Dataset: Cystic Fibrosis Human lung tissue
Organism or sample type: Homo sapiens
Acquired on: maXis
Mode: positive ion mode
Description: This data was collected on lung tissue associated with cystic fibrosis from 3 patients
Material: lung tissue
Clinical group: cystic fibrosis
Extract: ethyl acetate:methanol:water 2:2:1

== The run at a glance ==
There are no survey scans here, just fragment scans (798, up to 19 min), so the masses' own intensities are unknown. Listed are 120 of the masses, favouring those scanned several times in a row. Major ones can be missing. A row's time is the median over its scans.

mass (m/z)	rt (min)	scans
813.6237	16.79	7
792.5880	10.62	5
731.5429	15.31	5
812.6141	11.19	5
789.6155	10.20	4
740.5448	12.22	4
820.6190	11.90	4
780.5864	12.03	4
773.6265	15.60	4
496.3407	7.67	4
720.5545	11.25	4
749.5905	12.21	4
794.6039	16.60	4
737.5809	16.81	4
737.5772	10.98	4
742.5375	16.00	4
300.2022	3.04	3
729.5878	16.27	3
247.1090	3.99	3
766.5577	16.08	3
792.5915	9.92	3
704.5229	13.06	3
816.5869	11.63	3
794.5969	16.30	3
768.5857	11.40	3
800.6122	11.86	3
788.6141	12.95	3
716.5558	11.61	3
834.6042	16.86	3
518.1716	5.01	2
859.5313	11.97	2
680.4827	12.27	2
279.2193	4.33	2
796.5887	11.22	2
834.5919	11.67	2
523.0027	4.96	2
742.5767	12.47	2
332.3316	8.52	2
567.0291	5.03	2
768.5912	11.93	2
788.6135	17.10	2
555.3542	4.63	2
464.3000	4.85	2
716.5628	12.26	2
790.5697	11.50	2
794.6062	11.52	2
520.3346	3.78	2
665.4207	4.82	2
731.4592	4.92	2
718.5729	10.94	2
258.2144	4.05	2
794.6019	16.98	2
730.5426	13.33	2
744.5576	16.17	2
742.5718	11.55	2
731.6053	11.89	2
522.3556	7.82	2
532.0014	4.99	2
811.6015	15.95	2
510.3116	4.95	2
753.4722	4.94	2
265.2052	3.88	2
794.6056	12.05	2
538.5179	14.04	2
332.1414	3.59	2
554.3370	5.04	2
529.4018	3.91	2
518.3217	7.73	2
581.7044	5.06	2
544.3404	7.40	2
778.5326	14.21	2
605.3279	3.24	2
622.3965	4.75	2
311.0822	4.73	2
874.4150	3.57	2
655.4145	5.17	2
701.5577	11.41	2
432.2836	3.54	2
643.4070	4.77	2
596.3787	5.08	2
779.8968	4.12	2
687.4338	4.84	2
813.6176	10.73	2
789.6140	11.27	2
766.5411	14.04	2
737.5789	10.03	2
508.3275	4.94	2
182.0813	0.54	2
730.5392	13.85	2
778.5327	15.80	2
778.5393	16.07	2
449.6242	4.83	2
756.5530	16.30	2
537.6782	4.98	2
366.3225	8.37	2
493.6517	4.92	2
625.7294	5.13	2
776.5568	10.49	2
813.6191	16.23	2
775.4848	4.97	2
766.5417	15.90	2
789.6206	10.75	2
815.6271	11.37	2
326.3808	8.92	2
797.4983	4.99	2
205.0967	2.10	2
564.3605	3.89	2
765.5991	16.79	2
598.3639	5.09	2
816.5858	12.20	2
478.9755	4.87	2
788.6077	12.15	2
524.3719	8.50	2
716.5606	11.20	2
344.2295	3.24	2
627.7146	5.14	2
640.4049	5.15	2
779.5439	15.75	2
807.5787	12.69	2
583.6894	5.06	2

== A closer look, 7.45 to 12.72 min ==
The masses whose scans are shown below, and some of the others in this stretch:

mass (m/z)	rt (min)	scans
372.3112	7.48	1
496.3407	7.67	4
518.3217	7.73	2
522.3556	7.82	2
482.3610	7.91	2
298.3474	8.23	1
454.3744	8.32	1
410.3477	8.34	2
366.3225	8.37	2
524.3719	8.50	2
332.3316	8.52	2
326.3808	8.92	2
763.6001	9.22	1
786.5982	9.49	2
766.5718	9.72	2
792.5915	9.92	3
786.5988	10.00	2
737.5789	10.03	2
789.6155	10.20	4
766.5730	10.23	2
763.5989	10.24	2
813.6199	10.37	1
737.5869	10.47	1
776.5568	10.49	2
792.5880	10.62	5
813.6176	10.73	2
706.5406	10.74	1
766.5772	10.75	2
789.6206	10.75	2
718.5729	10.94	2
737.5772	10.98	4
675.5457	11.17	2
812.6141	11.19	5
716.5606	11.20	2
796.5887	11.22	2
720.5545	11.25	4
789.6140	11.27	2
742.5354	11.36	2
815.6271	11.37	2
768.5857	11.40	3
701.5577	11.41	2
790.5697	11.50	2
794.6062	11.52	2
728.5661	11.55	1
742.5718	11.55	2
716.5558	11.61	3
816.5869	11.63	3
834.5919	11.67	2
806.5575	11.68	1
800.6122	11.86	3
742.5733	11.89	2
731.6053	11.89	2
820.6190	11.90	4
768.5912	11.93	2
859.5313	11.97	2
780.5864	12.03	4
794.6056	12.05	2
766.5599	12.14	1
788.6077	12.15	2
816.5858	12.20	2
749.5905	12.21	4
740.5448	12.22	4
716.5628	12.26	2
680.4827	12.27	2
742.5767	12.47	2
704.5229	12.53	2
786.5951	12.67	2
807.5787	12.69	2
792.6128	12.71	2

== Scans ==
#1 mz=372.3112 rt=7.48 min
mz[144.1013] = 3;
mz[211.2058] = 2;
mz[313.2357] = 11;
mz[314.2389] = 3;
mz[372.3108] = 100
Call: Ion formula C21H42NO4+; adduct and structure open. Class: Fatty Acyls.

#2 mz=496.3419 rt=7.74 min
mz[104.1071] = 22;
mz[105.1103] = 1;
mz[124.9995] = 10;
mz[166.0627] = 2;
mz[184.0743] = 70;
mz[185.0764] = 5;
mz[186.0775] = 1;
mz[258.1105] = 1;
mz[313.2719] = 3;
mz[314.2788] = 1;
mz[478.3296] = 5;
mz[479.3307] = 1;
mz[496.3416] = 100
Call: lysophosphatidylcholine; LPC 16:0; C24H50NO7P; [M+H]+.

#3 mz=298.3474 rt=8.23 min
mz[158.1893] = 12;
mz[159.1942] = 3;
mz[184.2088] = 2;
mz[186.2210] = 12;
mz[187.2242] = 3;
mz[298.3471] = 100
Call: Ion formula C20H44N+; adduct and structure open. Class: Organonitrogen compounds.

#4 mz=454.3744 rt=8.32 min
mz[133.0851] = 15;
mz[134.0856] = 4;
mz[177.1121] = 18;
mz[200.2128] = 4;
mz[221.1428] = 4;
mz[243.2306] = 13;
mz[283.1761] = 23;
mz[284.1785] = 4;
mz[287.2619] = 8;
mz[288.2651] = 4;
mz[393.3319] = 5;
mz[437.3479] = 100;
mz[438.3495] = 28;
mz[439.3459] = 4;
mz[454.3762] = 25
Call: C23H52NO7+; most likely C23H48O7 as [M+NH4]+. No structure assigned. Class: Organooxygen compounds.
Chance of each structure for C23H48O7 [M+NH4]+:
  CCCCCCCCCCCOCCOCCOCCOCCOCCOCCO (0.50)
  something else (0.50)

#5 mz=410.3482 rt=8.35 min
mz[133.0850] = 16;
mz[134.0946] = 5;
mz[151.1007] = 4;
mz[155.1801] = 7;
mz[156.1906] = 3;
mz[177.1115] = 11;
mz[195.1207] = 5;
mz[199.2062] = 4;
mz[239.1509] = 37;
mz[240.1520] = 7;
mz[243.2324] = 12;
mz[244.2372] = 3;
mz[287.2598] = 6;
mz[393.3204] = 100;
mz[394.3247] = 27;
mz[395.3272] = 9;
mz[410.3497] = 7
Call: C21H48NO6+; most likely C21H44O6 as [M+NH4]+. No structure assigned. Class: Organooxygen compounds.
Chance of each structure for C21H44O6 [M+NH4]+:
  2-[2-[2-[2-(2-undecoxyethoxy)ethoxy]ethoxy]ethoxy]ethanol, CCCCCCCCCCCOCCOCCOCCOCCOCCO (0.45)
  CC(C)CCCCCCCCOCCOCCOCCOCCOCCO (0.09)
  CCC(C)CCCCCCCOCCOCCOCCOCCOCCO (0.07)
  CCCCCCCC(C)CCOCCOCCOCCOCCOCCO (0.04)
  something else (0.35)

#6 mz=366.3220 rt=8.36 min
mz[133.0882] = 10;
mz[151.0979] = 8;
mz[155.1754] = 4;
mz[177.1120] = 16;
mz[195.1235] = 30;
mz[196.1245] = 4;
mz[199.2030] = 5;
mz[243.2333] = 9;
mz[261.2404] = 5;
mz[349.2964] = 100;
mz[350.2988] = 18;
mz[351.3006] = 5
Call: C19H44NO5+; most likely C19H40O5 as [M+NH4]+. No structure assigned. Class: Organooxygen compounds.
Chance of each structure for C19H40O5 [M+NH4]+:
  2-[2-[2-(2-undecoxyethoxy)ethoxy]ethoxy]ethanol, CCCCCCCCCCCOCCOCCOCCOCCO (0.16)
  2-[2-[2-[2-(9-methyldecoxy)ethoxy]ethoxy]ethoxy]ethanol, CC(C)CCCCCCCCOCCOCCOCCOCCO (0.06)
  2-[2-[2-[2-(8-methyldecoxy)ethoxy]ethoxy]ethoxy]ethanol, CCC(C)CCCCCCCOCCOCCOCCOCCO (0.04)
  something else (0.74)

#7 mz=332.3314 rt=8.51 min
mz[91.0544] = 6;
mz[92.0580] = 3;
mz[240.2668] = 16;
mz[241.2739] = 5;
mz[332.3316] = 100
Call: Benzyl-dimethyl-tetradecylammonium, CCCCCCCCCCCCCC[N+](C)(C)Cc1ccccc1 or a close isomer (C23H42N, [M]+). Class: Benzene and substituted derivatives.

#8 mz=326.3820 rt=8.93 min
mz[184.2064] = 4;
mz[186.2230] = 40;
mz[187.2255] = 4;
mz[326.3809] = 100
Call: [M]+ of C22H48N; probably Didecyl-dimethylammonium, CCCCCCCCCC[N+](C)(C)CCCCCCCCCC or a near isomer. Class: Organonitrogen compounds. A better scan would help confirm this.

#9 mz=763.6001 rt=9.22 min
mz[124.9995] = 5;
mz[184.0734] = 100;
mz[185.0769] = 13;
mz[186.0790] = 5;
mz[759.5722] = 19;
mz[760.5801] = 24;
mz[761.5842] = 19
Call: No confident formula. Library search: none. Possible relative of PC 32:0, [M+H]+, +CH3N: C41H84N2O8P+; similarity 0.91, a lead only.

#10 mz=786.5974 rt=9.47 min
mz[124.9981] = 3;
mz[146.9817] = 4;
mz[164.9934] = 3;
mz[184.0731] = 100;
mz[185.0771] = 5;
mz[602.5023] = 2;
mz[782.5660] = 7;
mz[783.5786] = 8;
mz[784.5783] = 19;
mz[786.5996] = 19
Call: Ion formula C44H85NO8P+; adduct and structure open. Class: Glycerophospholipids. A better scan would help confirm this.

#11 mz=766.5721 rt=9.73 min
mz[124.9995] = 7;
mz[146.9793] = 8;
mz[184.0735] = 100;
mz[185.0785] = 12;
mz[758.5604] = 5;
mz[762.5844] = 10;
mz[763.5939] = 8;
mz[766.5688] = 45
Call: Tentative composition C44H81NO7P+. A better scan would help confirm this.

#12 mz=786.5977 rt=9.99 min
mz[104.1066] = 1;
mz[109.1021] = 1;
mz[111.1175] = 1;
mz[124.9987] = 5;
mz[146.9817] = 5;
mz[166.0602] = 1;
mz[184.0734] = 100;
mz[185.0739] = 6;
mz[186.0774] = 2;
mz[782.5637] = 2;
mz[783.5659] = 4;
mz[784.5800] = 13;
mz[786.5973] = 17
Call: Ion formula C44H85NO8P+; adduct and structure open. Class: Glycerophospholipids. A better scan would help confirm this.

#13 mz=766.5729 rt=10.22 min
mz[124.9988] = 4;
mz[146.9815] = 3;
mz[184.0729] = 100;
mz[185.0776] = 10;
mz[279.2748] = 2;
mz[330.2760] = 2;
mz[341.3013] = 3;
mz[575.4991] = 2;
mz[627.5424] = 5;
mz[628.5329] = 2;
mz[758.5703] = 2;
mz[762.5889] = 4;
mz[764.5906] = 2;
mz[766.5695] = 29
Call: Ion formula C44H81NO7P+; adduct and structure open. Class: Glycerophospholipids.

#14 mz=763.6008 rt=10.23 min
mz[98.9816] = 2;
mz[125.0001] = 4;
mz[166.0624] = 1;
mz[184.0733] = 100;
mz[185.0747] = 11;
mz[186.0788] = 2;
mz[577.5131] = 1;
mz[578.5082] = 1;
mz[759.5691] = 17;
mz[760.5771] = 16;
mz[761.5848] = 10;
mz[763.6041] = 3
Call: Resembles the [M+H]+ spectrum of PC 32:0 (m/z 734.5694); the precursor differs by +CH3N. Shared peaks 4, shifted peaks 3. Ion C41H84N2O8P+, neutral C41H83N2O8P.

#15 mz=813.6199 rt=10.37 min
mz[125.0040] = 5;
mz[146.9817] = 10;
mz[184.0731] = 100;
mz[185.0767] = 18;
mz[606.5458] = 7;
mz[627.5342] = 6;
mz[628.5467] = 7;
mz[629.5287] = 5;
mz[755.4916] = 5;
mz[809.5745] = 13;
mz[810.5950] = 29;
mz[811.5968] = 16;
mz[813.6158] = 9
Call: Tentatively the lipid PC 38:3 (C46H86NO8P, [M+H]+). The selected precursor is its M+1 isotope peak.

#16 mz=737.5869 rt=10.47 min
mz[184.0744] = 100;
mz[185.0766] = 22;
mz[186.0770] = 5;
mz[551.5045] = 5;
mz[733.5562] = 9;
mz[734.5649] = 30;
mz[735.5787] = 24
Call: Ion formula C39H82N2O8P+; adduct and structure open.

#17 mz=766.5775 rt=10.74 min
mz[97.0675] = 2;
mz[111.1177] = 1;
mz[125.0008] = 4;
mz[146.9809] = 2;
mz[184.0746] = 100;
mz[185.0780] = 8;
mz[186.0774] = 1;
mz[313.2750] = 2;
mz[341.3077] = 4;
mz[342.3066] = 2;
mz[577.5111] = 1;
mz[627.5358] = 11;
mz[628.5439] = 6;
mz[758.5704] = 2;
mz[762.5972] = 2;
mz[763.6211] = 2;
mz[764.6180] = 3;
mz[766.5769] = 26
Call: [M+H]+ of PC O-36:5, C44H80NO7P (rule-based lipid annotation).

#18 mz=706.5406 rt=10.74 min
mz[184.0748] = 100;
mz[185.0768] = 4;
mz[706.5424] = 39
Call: C38H77NO8P+; most likely C38H76NO8P as [M+H]+. No structure assigned. Class: Glycerophospholipids.

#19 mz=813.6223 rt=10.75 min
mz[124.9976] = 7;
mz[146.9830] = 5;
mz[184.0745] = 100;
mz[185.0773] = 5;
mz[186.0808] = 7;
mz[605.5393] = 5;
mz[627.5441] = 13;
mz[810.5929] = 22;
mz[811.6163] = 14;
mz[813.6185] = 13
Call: Tentatively the lipid PC 38:3 (C46H86NO8P, [M+H]+). The selected precursor is its M+1 isotope peak.

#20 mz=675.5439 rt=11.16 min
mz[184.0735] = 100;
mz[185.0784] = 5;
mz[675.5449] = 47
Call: [M+H]+ of SM 32:1;O2, C37H75N2O6P.

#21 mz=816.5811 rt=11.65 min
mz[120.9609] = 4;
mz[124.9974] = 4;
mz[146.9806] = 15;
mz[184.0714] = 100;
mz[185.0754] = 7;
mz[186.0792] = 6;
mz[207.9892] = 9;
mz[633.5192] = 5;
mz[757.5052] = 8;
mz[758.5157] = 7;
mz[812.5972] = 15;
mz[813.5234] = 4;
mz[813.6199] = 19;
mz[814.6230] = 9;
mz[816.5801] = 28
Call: Tentative composition C46H84NNaO7P+. Another ion of the same compound would help confirm this.

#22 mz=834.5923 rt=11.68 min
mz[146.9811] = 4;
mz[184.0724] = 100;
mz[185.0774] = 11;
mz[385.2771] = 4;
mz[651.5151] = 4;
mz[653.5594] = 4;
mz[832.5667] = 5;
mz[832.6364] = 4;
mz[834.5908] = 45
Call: Likely the lipid PC 40:6 (C48H84NO8P, [M+H]+). A better scan would help confirm this.

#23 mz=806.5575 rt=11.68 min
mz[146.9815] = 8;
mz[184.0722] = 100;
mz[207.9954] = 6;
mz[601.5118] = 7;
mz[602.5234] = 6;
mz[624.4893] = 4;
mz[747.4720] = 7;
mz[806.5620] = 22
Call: Tentatively the lipid PC 38:7 (C46H78NO8P, [M+H]+). The selected precursor is its M+2 isotope peak.

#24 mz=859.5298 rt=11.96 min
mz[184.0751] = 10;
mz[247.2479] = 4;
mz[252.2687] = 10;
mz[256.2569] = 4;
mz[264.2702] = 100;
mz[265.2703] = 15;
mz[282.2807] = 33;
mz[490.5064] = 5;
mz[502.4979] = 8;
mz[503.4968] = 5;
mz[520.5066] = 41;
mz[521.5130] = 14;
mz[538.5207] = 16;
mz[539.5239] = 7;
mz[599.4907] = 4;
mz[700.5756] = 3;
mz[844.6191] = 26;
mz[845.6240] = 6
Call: Ion formula C50H77NaO8P+; adduct and structure open. Another ion of the same compound would help confirm this. Some main peaks are unassigned, so the spectrum may be mixed.

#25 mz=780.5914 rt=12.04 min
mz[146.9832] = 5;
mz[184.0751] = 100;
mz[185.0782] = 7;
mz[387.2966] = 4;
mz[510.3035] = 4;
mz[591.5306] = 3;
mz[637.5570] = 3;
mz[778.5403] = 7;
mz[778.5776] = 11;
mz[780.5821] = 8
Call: Tentative composition C45H83NO7P+.

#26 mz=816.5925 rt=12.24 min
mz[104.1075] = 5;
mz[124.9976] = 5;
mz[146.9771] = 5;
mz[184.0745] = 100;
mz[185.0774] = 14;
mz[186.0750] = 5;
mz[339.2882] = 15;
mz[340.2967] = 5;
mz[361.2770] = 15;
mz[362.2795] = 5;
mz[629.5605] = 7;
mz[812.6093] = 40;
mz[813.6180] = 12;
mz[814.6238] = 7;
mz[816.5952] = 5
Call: Tentative composition C46H84NNaO7P+. Class: Glycerophospholipids. Another ion of the same compound would help confirm this.

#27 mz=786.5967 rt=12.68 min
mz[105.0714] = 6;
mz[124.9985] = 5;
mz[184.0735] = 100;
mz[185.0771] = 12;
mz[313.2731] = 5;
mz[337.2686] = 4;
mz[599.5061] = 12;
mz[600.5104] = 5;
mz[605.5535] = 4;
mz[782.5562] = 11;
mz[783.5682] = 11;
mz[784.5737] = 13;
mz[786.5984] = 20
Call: Ion formula C44H85NO8P+; adduct and structure open. Class: Glycerophospholipids. A better scan would help confirm this.

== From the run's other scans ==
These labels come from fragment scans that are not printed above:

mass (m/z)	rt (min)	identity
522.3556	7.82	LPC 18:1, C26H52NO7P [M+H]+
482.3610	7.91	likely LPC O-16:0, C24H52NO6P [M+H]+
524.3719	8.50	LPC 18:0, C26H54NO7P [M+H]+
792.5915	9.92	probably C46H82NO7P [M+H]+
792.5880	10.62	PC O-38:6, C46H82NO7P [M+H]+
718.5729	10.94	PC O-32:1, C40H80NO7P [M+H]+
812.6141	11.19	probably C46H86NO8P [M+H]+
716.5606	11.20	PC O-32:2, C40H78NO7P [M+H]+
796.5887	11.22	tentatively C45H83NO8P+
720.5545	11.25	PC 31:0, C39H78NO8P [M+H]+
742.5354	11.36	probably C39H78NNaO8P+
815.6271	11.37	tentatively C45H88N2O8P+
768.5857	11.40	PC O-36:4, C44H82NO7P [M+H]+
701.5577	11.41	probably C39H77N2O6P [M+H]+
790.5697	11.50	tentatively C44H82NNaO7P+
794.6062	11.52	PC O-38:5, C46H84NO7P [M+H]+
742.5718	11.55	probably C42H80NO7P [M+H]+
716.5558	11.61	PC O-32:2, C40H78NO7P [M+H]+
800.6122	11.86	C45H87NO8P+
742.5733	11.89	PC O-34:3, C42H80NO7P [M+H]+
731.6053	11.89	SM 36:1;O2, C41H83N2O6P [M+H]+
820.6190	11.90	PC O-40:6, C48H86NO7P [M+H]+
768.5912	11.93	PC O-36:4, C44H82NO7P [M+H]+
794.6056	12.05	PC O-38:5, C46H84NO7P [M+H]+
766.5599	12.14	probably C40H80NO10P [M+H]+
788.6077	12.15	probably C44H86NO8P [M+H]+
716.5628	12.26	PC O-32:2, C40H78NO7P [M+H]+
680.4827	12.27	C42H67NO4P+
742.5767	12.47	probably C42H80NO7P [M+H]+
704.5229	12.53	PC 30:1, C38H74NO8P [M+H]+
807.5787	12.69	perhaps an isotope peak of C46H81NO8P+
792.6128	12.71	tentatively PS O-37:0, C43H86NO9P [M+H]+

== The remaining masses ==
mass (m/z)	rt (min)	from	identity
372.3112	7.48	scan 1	C21H42NO4+
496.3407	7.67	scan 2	LPC 16:0, C24H50NO7P [M+H]+
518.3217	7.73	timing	probably [M+Na]+ of the molecule that gives 496.3407 (LPC 16:0)
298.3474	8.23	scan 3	C20H44N+
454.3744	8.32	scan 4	probably C23H48O7 [M+NH4]+
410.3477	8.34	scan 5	probably C21H44O6 [M+NH4]+
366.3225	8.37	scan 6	probably C19H40O5 [M+NH4]+
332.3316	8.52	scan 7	Benzyl-dimethyl-tetradecylammonium or an isomer, C23H42N [M]+, usually a lab contaminant
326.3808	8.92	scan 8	likely Didecyl-dimethylammonium or an isomer, C22H48N [M]+, usually a lab contaminant
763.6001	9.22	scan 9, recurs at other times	not assigned (perhaps background, or a peak's tail)
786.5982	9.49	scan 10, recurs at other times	probably C44H85NO8P+ (perhaps background, or a peak's tail)
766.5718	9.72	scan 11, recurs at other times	tentatively C44H81NO7P+ (perhaps background, or a peak's tail)
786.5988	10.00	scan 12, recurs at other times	probably C44H85NO8P+ (perhaps background, or a peak's tail)
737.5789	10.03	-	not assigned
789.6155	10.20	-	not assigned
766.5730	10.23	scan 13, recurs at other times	C44H81NO7P+ (perhaps background, or a peak's tail)
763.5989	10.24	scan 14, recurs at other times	probably C41H83N2O8P [M+H]+ (perhaps background, or a peak's tail)
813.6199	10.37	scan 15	perhaps an isotope peak of C46H87NO8P+
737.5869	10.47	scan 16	C39H82N2O8P+
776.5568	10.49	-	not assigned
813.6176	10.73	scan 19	perhaps an isotope peak of C46H87NO8P+
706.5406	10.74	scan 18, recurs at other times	probably C38H76NO8P [M+H]+ (perhaps background, or a peak's tail)
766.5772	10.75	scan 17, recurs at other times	PC O-36:5, C44H80NO7P [M+H]+ (perhaps background, or a peak's tail)
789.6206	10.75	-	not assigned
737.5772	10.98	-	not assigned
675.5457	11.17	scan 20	SM 32:1;O2, C37H75N2O6P [M+H]+
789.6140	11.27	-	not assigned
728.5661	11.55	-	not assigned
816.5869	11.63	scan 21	tentatively C46H84NNaO7P+
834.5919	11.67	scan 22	likely PC 40:6, C48H84NO8P [M+H]+
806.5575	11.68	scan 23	perhaps an isotope peak of C46H79NO8P+
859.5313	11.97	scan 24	probably C50H77NaO8P+ (the spectrum may be mixed)
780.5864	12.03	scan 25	tentatively C45H83NO7P+
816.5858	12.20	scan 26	tentatively C46H84NNaO7P+
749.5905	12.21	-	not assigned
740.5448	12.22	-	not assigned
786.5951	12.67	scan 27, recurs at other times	probably C44H85NO8P+ (perhaps background, or a peak's tail)

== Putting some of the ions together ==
- At 7.67 min, 2 masses probably come from one molecule, LPC 16:0 (C24H50NO7P): 496.3407 [M+H]+ and 518.3217 [M+Na]+.